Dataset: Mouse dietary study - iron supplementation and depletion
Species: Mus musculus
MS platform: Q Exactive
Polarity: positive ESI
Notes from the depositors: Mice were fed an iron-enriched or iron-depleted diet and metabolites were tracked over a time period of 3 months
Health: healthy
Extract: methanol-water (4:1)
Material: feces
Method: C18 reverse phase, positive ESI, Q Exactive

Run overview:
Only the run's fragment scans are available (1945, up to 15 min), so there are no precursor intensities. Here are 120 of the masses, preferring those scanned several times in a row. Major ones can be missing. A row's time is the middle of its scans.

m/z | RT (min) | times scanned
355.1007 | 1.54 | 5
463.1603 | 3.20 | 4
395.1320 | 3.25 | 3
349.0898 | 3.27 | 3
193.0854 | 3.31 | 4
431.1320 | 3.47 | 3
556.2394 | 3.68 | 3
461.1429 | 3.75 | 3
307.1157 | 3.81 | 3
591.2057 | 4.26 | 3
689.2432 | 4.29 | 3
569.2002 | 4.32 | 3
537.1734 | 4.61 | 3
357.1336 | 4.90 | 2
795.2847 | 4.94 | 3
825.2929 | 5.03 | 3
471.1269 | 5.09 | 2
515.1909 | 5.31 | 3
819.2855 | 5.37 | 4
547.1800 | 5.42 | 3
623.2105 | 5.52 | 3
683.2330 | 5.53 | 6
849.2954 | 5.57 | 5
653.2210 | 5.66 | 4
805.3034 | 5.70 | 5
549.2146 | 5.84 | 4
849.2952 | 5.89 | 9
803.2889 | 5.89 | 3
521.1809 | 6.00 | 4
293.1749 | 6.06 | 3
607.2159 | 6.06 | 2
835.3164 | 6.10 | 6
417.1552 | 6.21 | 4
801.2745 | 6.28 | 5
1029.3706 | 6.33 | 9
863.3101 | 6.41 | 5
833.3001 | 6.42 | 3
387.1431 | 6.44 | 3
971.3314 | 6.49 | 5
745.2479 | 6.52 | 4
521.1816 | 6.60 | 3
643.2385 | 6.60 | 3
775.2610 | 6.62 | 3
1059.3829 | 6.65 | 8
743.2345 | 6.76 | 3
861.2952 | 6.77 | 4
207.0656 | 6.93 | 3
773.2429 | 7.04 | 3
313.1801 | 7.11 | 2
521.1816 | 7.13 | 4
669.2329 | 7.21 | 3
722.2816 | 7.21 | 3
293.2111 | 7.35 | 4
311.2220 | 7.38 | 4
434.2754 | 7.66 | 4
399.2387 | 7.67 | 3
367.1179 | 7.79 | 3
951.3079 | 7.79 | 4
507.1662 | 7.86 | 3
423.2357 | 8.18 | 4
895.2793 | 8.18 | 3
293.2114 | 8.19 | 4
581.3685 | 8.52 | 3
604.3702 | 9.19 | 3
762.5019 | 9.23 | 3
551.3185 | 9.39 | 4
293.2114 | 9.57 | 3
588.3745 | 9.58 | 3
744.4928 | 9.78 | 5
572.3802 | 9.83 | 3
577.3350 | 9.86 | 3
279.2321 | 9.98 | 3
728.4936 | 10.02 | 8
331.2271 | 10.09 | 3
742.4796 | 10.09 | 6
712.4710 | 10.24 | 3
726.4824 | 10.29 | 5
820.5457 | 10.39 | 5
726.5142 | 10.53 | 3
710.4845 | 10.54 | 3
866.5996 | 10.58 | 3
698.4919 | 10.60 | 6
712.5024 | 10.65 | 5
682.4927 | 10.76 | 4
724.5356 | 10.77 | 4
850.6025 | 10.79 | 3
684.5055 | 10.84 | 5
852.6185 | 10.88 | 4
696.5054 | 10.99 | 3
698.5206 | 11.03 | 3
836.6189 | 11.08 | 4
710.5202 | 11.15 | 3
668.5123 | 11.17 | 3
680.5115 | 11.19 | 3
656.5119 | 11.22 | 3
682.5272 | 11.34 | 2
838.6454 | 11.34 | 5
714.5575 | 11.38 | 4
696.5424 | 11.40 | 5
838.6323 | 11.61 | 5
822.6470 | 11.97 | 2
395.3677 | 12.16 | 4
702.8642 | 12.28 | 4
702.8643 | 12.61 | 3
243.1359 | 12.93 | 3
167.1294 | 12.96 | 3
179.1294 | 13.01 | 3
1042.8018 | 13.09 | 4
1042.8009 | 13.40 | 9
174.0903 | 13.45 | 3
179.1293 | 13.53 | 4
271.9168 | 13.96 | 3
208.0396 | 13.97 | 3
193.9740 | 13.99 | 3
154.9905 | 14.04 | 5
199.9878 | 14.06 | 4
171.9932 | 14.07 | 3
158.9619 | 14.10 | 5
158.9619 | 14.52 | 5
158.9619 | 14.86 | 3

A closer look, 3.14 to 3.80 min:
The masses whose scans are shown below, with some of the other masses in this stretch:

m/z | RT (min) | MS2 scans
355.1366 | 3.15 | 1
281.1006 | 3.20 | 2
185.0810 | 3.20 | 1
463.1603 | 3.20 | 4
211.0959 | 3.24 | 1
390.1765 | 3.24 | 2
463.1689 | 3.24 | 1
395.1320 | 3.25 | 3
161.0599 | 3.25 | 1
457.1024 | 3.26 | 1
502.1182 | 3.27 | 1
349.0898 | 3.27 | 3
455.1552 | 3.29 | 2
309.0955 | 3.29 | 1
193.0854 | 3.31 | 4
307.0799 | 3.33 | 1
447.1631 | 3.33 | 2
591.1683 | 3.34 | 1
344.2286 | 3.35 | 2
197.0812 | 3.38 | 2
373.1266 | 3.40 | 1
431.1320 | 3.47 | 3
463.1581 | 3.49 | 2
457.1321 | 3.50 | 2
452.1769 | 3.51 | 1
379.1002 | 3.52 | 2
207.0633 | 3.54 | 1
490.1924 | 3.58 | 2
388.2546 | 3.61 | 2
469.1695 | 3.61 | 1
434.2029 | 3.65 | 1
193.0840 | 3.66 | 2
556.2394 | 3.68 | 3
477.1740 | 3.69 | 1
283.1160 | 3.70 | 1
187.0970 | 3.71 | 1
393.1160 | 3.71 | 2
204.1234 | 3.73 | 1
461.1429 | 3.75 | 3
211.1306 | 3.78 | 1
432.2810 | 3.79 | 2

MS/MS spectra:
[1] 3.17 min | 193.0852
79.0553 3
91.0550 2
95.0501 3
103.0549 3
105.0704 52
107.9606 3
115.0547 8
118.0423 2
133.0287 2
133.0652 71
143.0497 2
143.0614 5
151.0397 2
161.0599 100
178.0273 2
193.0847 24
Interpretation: Ion formula C11H13O3+; adduct and structure open.
Peaks:
m/z 105.0704 C8H9+ (C3H4O3 lost)
m/z 115.0547 C9H7+ (C2H6O3 lost)
m/z 133.0652 C9H9O+ (C2H4O2 lost)
m/z 161.0599 C10H9O2+ (CH4O lost)
m/z 193.0847 C11H13O3+ precursor

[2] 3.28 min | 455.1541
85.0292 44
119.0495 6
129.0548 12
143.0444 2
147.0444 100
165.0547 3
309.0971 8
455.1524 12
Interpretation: Ion formula C21H27O11+; adduct and structure open.
Peaks:
m/z 85.0292 C4H5O2+
m/z 119.0495 C8H7O+
m/z 129.0548 C6H9O3+
m/z 147.0444 C9H7O2+
m/z 309.0971 C15H17O7+ (C6H10O4 lost)
m/z 455.1524 C21H27O11+ precursor

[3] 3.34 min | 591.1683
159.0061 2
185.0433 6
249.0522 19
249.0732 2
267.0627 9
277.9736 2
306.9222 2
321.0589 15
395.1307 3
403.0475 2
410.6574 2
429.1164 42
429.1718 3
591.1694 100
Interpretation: [M+Na]+ of C26H32O14; a weak lead is O=C(OCc1ccccc1)c1c(OC2OC(CO)C(O)C(O)C2O)cccc1OC1OC(CO)C(O)C(O)C1O or something close to it. Class: Organooxygen compounds.
Structure candidates for C26H32O14 [M+Na]+, most likely first:
0.23 O=C(OCc1ccccc1)c1c(OC2OC(CO)C(O)C(O)C2O)cccc1OC1OC(CO)C(O)C(O)C1O
0.11 O=C(OCc1ccccc1)c1cccc(OC2OC(CO)C(O)C(O)C2O)c1OC1OC(CO)C(O)C(O)C1O
0.66 other
Peaks:
m/z 159.0061 C7H4NaO3+
m/z 185.0433 C6H10NaO5+
m/z 249.0522 C14H10NaO3+
m/z 249.0732 C11H14NaO5+
m/z 267.0627 C14H12NaO4+
m/z 321.0589 C13H14NaO8+
m/z 429.1164 C20H22NaO9+ (C6H10O5 lost)
m/z 591.1694 C26H32NaO14+ precursor

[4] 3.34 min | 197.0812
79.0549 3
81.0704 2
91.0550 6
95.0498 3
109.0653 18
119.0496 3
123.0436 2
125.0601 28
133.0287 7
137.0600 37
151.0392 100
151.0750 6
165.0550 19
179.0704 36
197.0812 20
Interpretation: Tentatively beta-Hydroxypropiovanillone, COc1cc(C(=O)CCO)ccc1O (C10H12O4, [M+H]+).
Structure candidates for C10H12O4 [M+H]+, most likely first:
0.57 beta-Hydroxypropiovanillone, COc1cc(C(=O)CCO)ccc1O
0.03 3-hydroxy-1-(3-hydroxy-4-methoxyphenyl)propan-1-one, COc1ccc(C(=O)CCO)cc1O
0.40 other
Peaks:
m/z 91.0550 C7H7+ (C3H6O4 lost)
m/z 109.0653 C7H9O+ (C3H4O3 lost)
m/z 125.0601 C7H9O2+ (C3H4O2 lost)
m/z 133.0287 C8H5O2+
m/z 137.0600 C8H9O2+ (C2H4O2 lost)
m/z 151.0392 C8H7O3+ (C2H6O lost)
m/z 151.0750 C9H11O2+ (CH2O2 lost)
m/z 165.0550 C9H9O3+ (CH4O lost)
m/z 179.0704 C10H11O3+ (H2O lost)
m/z 197.0812 C10H13O4+ precursor

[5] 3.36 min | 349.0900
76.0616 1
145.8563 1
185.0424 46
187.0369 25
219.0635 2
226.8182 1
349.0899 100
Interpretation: Likely formula C15H18O8 ([M+Na]+, ion C15H18NaO8+).
Structure candidates for C15H18O8 [M+Na]+, most likely first:
0.09 O=C(O)C=Cc1ccccc1OC1OC(CO)C(O)C(O)C1O
0.04 O=C(O)C=Cc1ccc(OC2OC(CO)C(O)C(O)C2O)cc1
0.04 O=C(C=Cc1ccccc1O)OC1OC(CO)C(O)C(O)C1O
0.83 other
Peaks:
m/z 185.0424 C6H10NaO5+ (C9H8O3 lost)
m/z 187.0369 C9H8NaO3+ (C6H10O5 lost)
m/z 219.0635 C10H12NaO4+ (C5H6O4 lost)
m/z 349.0899 C15H18NaO8+ precursor

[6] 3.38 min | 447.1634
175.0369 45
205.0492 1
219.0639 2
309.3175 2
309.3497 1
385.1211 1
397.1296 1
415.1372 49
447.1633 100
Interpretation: Ion formula probably C21H28NaO9+.
Peaks:
m/z 175.0369 C8H8NaO3+
m/z 219.0639 C10H12NaO4+
m/z 415.1372 C20H24NaO8+ (CH4O lost)
m/z 447.1633 C21H28NaO9+ precursor

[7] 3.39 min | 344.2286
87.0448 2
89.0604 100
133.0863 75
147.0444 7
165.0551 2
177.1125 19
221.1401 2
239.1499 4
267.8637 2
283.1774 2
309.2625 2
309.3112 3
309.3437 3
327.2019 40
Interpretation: Best structure, with high confidence: heptaethylene glycol, OCCOCCOCCOCCOCCOCCOCCO (C14H30O8, [M+NH4]+).
Structure candidates for C14H30O8 [M+NH4]+, most likely first:
0.95 heptaethylene glycol, OCCOCCOCCOCCOCCOCCOCCO
0.05 other
Peaks:
m/z 89.0604 C4H9O2+ (*CCOCCO)
m/z 133.0863 C6H13O3+ (*CCOCCOCCO)
m/z 147.0444 C9H7O2+
m/z 177.1125 C8H17O4+ (*CCOCCOCCOCCO)
m/z 327.2019 C14H31O8+ (NH3 lost)

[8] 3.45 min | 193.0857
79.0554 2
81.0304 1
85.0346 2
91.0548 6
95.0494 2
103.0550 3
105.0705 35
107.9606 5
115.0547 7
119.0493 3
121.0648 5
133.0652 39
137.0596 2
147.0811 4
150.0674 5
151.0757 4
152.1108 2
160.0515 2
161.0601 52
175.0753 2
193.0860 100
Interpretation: Ion formula C11H13O3+; adduct and structure open.
Peaks:
m/z 91.0548 C7H7+ (C4H6O3 lost)
m/z 103.0550 C8H7+ (C3H6O3 lost)
m/z 105.0705 C8H9+ (C3H4O3 lost)
m/z 115.0547 C9H7+ (C2H6O3 lost)
m/z 119.0493 C8H7O+ (C3H6O2 lost)
m/z 121.0648 C8H9O+ (C3H4O2 lost)
m/z 133.0652 C9H9O+ (C2H4O2 lost)
m/z 147.0811 C10H11O+ (CH2O2 lost)
m/z 151.0757 C9H11O2+ (C2H2O lost)
m/z 161.0601 C10H9O2+ (CH4O lost)
m/z 193.0860 C11H13O3+ precursor

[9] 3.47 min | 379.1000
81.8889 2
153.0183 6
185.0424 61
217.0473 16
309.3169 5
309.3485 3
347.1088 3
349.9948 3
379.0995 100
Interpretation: Likely formula C16H20O9 ([M+Na]+, ion C16H20NaO9+).
Structure candidates for C16H20O9 [M+Na]+, most likely first:
0.07 Feruloyl Hexoside, COc1cc(C=CC(=O)OC2OC(CO)C(O)C(O)C2O)ccc1O
0.07 COc1cc(C=CC(=O)O)ccc1OC1OC(CO)C(O)C(O)C1O
0.03 C=CC1C=C2CC(OC3OC(CO)C(O)C(O)C3O)OC=C2C(=O)O1
0.83 other
Peaks:
m/z 153.0183 C7H5O4+
m/z 185.0424 C6H10NaO5+ (C10H10O4 lost)
m/z 217.0473 C10H10NaO4+ (C6H10O5 lost)
m/z 379.0995 C16H20NaO9+ precursor

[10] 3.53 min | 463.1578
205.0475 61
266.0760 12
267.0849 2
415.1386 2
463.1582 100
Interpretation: Tentatively COc1cc(C(O)C(CO)Oc2c(OC)cc(C(O)C(O)CO)cc2OC)ccc1O (C21H28O10, [M+Na]+).
Structure candidates for C21H28O10 [M+Na]+, most likely first:
0.60 COc1cc(C(O)C(CO)Oc2c(OC)cc(C(O)C(O)CO)cc2OC)ccc1O
0.40 other
Peaks:
m/z 205.0475 C9H10NaO4+
m/z 266.0760 C11H15NaO6+•
m/z 267.0849 C11H16NaO6+ (C10H12O4 lost)
m/z 463.1582 C21H28NaO10+ precursor

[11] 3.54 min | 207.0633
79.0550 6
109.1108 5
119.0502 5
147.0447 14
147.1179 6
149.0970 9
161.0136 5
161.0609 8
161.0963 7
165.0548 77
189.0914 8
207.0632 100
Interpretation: Small ions: 79.0550 C6H7+.

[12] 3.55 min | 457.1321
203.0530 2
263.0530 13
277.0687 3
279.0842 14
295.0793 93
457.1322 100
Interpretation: Likely formula C18H26O12 ([M+Na]+, ion C18H26NaO12+). Class: Prenol lipids.
Structure candidates for C18H26O12 [M+Na]+, most likely first:
0.40 COC(=O)CC1C(C(=O)OC)=COC(OC2OC(CO)C(O)C(O)C2O)C1=CCO
0.60 other
Peaks:
m/z 263.0530 C11H12NaO6+ (C7H14O6 lost)
m/z 279.0842 C12H16NaO6+ (C6H10O6 lost)
m/z 295.0793 C12H16NaO7+ (C6H10O5 lost)
m/z 457.1322 C18H26NaO12+ precursor

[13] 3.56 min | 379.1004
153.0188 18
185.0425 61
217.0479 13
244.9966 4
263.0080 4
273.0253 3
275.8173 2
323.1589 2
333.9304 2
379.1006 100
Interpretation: Likely formula C16H20O9 ([M+Na]+, ion C16H20NaO9+).
Structure candidates for C16H20O9 [M+Na]+, most likely first:
0.22 COc1cc(C=CC(=O)O)ccc1OC1OC(CO)C(O)C(O)C1O
0.06 C=CC1C=C2CC(OC3OC(CO)C(O)C(O)C3O)OC=C2C(=O)O1
0.05 COc1ccc(C=CC(=O)O)c(OC2OC(CO)C(O)C(O)C2O)c1
0.67 other
Peaks:
m/z 153.0188 C7H5O4+
m/z 185.0425 C6H10NaO5+ (C10H10O4 lost)
m/z 217.0479 C10H10NaO4+ (C6H10O5 lost)
m/z 273.0253 C10H9O9+ (C6H11Na lost)
m/z 379.1006 C16H20NaO9+ precursor

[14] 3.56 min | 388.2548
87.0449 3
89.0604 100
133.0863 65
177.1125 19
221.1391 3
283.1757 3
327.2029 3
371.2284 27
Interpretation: Best structure, with high confidence: Octaethylene glycol, OCCOCCOCCOCCOCCOCCOCCOCCO (C16H34O9, [M+NH4]+).
Structure candidates for C16H34O9 [M+NH4]+, most likely first:
0.91 Octaethylene glycol, OCCOCCOCCOCCOCCOCCOCCOCCO
0.09 other
Peaks:
m/z 89.0604 C4H9O2+ (*CCOCCO)
m/z 133.0863 C6H13O3+ (*CCOCCOCCO)
m/z 177.1125 C8H17O4+ (*CCOCCOCCOCCO)
m/z 371.2284 C16H35O9+ (NH3 lost)

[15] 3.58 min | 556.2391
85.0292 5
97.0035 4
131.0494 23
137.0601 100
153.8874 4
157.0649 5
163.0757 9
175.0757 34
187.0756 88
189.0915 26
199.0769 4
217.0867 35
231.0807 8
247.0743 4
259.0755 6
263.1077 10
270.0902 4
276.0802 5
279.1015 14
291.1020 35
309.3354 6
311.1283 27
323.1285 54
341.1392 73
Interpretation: COc1cc(C(O)C2COC(c3ccc(OC4OC(CO)C(O)C(O)C4O)c(OC)c3)C2CO)ccc1O or a close isomer (C26H34O12, [M+NH4]+). Class: Lignan glycosides.
Structure candidates for C26H34O12 [M+NH4]+, most likely first:
0.08 olivil 4-O-glucopyranoside, COc1cc(CC2(O)COC(c3ccc(OC4OC(CO)C(O)C(O)C4O)c(OC)c3)C2CO)ccc1O
0.08 COc1cc(C(O)C2COC(c3ccc(OC4OC(CO)C(O)C(O)C4O)c(OC)c3)C2CO)ccc1O
0.06 Olivil 4'-O-glucoside, COc1cc(C2OCC(O)(Cc3ccc(OC4OC(CO)C(O)C(O)C4O)c(OC)c3)C2CO)ccc1O
0.05 COc1cc2c(cc1O)CC(O)(CO)C(CO)C2c1ccc(OC2OC(CO)C(O)C(O)C2O)c(OC)c1
0.04 Tanegoside (Not validated), COc1cc(C2OCC(C(OC3OC(CO)C(O)C(O)C3O)c3ccc(O)c(OC)c3)C2CO)ccc1O
0.69 other
Peaks:
m/z 85.0292 C4H5O2+
m/z 131.0494 C9H7O+
m/z 137.0601 C8H9O2+
m/z 157.0649 C11H9O+
m/z 163.0757 C10H11O2+
m/z 175.0757 C11H11O2+
m/z 187.0756 C12H11O2+
m/z 189.0915 C12H13O2+
m/z 217.0867 C13H13O3+
m/z 231.0807 C17H11O+
m/z 259.0755 C18H11O2+
m/z 263.1077 C18H15O2+
m/z 291.1020 C19H15O3+

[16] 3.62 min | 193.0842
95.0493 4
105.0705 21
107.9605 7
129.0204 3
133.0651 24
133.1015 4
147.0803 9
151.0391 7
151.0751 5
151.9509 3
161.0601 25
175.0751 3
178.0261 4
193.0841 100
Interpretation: Neutral losses: H2O to 175.0751, C2H2O to 151.0751. Small ions: 151.0391 C8H7O3+, 95.0493 C6H7O+.

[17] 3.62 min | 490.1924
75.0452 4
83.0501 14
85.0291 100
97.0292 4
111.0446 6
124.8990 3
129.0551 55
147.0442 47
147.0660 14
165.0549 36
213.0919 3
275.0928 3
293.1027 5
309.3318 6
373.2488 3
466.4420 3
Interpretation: Likely formula C21H28O12 ([M+NH4]+, ion C21H32NO12+).
Peaks:
m/z 75.0452 C3H7O2+
m/z 83.0501 C5H7O+
m/z 85.0291 C4H5O2+
m/z 97.0292 C5H5O2+
m/z 111.0446 C6H7O2+
m/z 129.0551 C6H9O3+
m/z 147.0442 C9H7O2+
m/z 147.0660 C6H11O4+
m/z 165.0549 C9H9O3+
m/z 293.1027 C15H17O6+ (C6H15NO6 lost)

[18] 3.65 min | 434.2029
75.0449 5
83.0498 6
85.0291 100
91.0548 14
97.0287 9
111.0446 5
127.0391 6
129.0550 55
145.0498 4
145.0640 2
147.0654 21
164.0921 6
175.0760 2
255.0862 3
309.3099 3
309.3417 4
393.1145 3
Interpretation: Likely formula C19H28O10 ([M+NH4]+, ion C19H32NO10+).
Structure candidates for C19H28O10 [M+NH4]+, most likely first:
0.15 hydrangeifolin I, CC1OC(OCC2OC(OCc3ccccc3)C(O)C(O)C2O)C(O)C(O)C1O
0.12 CC1OC(OC2C(OCc3ccccc3)OC(CO)C(O)C2O)C(O)C(O)C1O
0.73 other
Peaks:
m/z 75.0449 C3H7O2+
m/z 83.0498 C5H7O+
m/z 85.0291 C4H5O2+
m/z 91.0548 C7H7+
m/z 97.0287 C5H5O2+
m/z 111.0446 C6H7O2+
m/z 127.0391 C6H7O3+
m/z 129.0550 C6H9O3+
m/z 145.0498 C6H9O4+
m/z 147.0654 C6H11O4+
m/z 164.0921 C6H14NO4+

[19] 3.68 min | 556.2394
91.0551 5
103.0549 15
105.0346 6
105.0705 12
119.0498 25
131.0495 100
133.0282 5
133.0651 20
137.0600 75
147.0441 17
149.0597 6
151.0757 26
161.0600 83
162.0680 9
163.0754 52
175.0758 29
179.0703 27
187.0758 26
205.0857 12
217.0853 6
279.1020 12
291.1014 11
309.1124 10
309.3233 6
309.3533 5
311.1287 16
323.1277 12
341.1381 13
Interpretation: [M+NH4]+ of C26H34O12; a weak lead is COc1cc(C(OC2OC(CO)C(O)C(O)C2O)C(CO)Oc2ccc(C=CCO)cc2OC)ccc1O or something close to it.
Peaks:
m/z 91.0551 C7H7+
m/z 103.0549 C8H7+
m/z 105.0346 C7H5O+
m/z 105.0705 C8H9+
m/z 119.0498 C8H7O+
m/z 131.0495 C9H7O+
m/z 133.0282 C8H5O2+
m/z 133.0651 C9H9O+
m/z 137.0600 C8H9O2+
m/z 147.0441 C9H7O2+
m/z 149.0597 C9H9O2+
m/z 151.0757 C9H11O2+
m/z 161.0600 C10H9O2+
m/z 163.0754 C10H11O2+
m/z 175.0758 C11H11O2+
m/z 179.0703 C10H11O3+
m/z 187.0758 C12H11O2+
m/z 205.0857 C12H13O3+
m/z 279.1020 C18H15O3+

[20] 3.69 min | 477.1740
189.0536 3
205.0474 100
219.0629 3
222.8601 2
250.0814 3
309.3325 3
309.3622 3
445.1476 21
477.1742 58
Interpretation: Ion formula probably C22H30NaO10+.
Structure candidates for C22H30O10 [M+Na]+, most likely first:
0.07 COc1cc(O)cc(C(OC)C(CO)Oc2c(OC)cc(C(O)C(O)CO)cc2OC)c1
0.03 COc1cc(C(O)C(CO)Oc2c(OC)cc(CC(O)CO)cc2OC)cc(OC)c1O
0.90 other
Peaks:
m/z 205.0474 C9H10NaO4+
m/z 445.1476 C21H26NaO9+ (CH4O lost)
m/z 477.1742 C22H30NaO10+ precursor

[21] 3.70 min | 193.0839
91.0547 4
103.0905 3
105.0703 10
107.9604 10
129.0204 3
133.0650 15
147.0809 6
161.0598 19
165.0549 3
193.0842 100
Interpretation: Ion formula probably C9H14NaO3+. Another ion of the same compound would help confirm this.

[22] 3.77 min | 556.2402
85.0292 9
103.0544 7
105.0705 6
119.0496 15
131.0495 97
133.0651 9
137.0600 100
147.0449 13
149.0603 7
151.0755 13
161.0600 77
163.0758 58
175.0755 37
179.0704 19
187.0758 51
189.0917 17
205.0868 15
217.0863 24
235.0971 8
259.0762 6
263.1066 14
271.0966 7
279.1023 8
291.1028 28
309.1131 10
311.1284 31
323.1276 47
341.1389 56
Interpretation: [M+NH4]+ of C26H34O12; a weak lead is COc1cc(C(OC2OC(CO)C(O)C(O)C2O)C(CO)Oc2ccc(C=CCO)cc2OC)ccc1O or something close to it.
Peaks:
m/z 85.0292 C4H5O2+
m/z 103.0544 C8H7+
m/z 105.0705 C8H9+
m/z 119.0496 C8H7O+
m/z 131.0495 C9H7O+
m/z 133.0651 C9H9O+
m/z 137.0600 C8H9O2+
m/z 147.0449 C9H7O2+
m/z 149.0603 C9H9O2+
m/z 151.0755 C9H11O2+
m/z 161.0600 C10H9O2+
m/z 163.0758 C10H11O2+
m/z 175.0755 C11H11O2+
m/z 179.0704 C10H11O3+
m/z 187.0758 C12H11O2+
m/z 189.0917 C12H13O2+
m/z 205.0868 C12H13O3+
m/z 217.0863 C13H13O3+
m/z 235.0971 C13H15O4+
m/z 259.0762 C18H11O2+
m/z 263.1066 C18H15O2+
m/z 271.0966 C16H15O4+
m/z 279.1023 C18H15O3+
m/z 291.1028 C19H15O3+

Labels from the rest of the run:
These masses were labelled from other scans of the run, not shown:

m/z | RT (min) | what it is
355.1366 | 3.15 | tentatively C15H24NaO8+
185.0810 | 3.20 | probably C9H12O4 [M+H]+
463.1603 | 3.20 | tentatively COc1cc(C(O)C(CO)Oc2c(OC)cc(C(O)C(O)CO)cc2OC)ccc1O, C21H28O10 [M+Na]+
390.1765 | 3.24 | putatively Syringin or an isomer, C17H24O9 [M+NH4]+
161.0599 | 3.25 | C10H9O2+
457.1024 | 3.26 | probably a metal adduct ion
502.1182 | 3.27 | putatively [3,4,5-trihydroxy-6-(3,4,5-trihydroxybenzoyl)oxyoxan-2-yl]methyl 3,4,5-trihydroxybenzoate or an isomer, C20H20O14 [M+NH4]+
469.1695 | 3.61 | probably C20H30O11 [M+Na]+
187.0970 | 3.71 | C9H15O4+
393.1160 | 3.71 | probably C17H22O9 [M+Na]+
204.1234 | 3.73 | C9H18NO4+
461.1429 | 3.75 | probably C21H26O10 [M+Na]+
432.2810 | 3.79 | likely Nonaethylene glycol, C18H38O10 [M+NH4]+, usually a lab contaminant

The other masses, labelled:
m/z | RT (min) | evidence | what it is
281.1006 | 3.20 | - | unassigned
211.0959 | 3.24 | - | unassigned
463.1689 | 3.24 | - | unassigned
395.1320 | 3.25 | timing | probably [M+Na]+ of the molecule that gives 390.1765 (putatively Syringin or an isomer)
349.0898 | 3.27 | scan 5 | probably C15H18O8 [M+Na]+
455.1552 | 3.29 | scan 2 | C21H27O11+
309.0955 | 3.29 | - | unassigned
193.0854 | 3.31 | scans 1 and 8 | C11H13O3+
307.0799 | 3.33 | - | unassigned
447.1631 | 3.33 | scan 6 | tentatively C21H28NaO9+
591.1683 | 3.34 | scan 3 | tentatively O=C(OCc1ccccc1)c1c(OC2OC(CO)C(O)C(O)C2O)cccc1OC1OC(CO)C(O)C(O)C1O or an isomer, C26H32O14 [M+Na]+
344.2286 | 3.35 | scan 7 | heptaethylene glycol, C14H30O8 [M+NH4]+, usually a lab contaminant
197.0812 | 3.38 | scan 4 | tentatively beta-Hydroxypropiovanillone, C10H12O4 [M+H]+
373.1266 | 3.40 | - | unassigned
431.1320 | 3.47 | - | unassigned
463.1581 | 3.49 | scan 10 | tentatively COc1cc(C(O)C(CO)Oc2c(OC)cc(C(O)C(O)CO)cc2OC)ccc1O, C21H28O10 [M+Na]+
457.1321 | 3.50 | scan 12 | probably C18H26O12 [M+Na]+
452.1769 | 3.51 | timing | probably [M+NH4]+ of the molecule that gives 457.1321 (C18H26O12)
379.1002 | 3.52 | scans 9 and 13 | probably C16H20O9 [M+Na]+
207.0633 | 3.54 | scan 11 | unassigned
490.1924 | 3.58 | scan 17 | probably C21H28O12 [M+NH4]+
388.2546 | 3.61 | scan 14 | Octaethylene glycol, C16H34O9 [M+NH4]+, usually a lab contaminant
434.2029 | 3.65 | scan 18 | probably C19H28O10 [M+NH4]+
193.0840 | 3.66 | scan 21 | tentatively C9H14NaO3+
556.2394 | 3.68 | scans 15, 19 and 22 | COc1cc(C(O)C2COC(c3ccc(OC4OC(CO)C(O)C(O)C4O)c(OC)c3)C2CO)ccc1O or an isomer, C26H34O12 [M+NH4]+
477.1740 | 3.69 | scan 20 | tentatively C22H30NaO10+
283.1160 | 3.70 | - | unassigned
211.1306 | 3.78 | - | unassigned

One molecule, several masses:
- At 3.24 min, 2 masses probably come from one molecule, putatively Syringin or an isomer (C17H24O9): 390.1765 [M+NH4]+ and 395.1320 [M+Na]+.
- At 3.50 min, 2 masses probably come from one molecule, C18H26O12: 457.1321 [M+Na]+ and 452.1769 [M+NH4]+.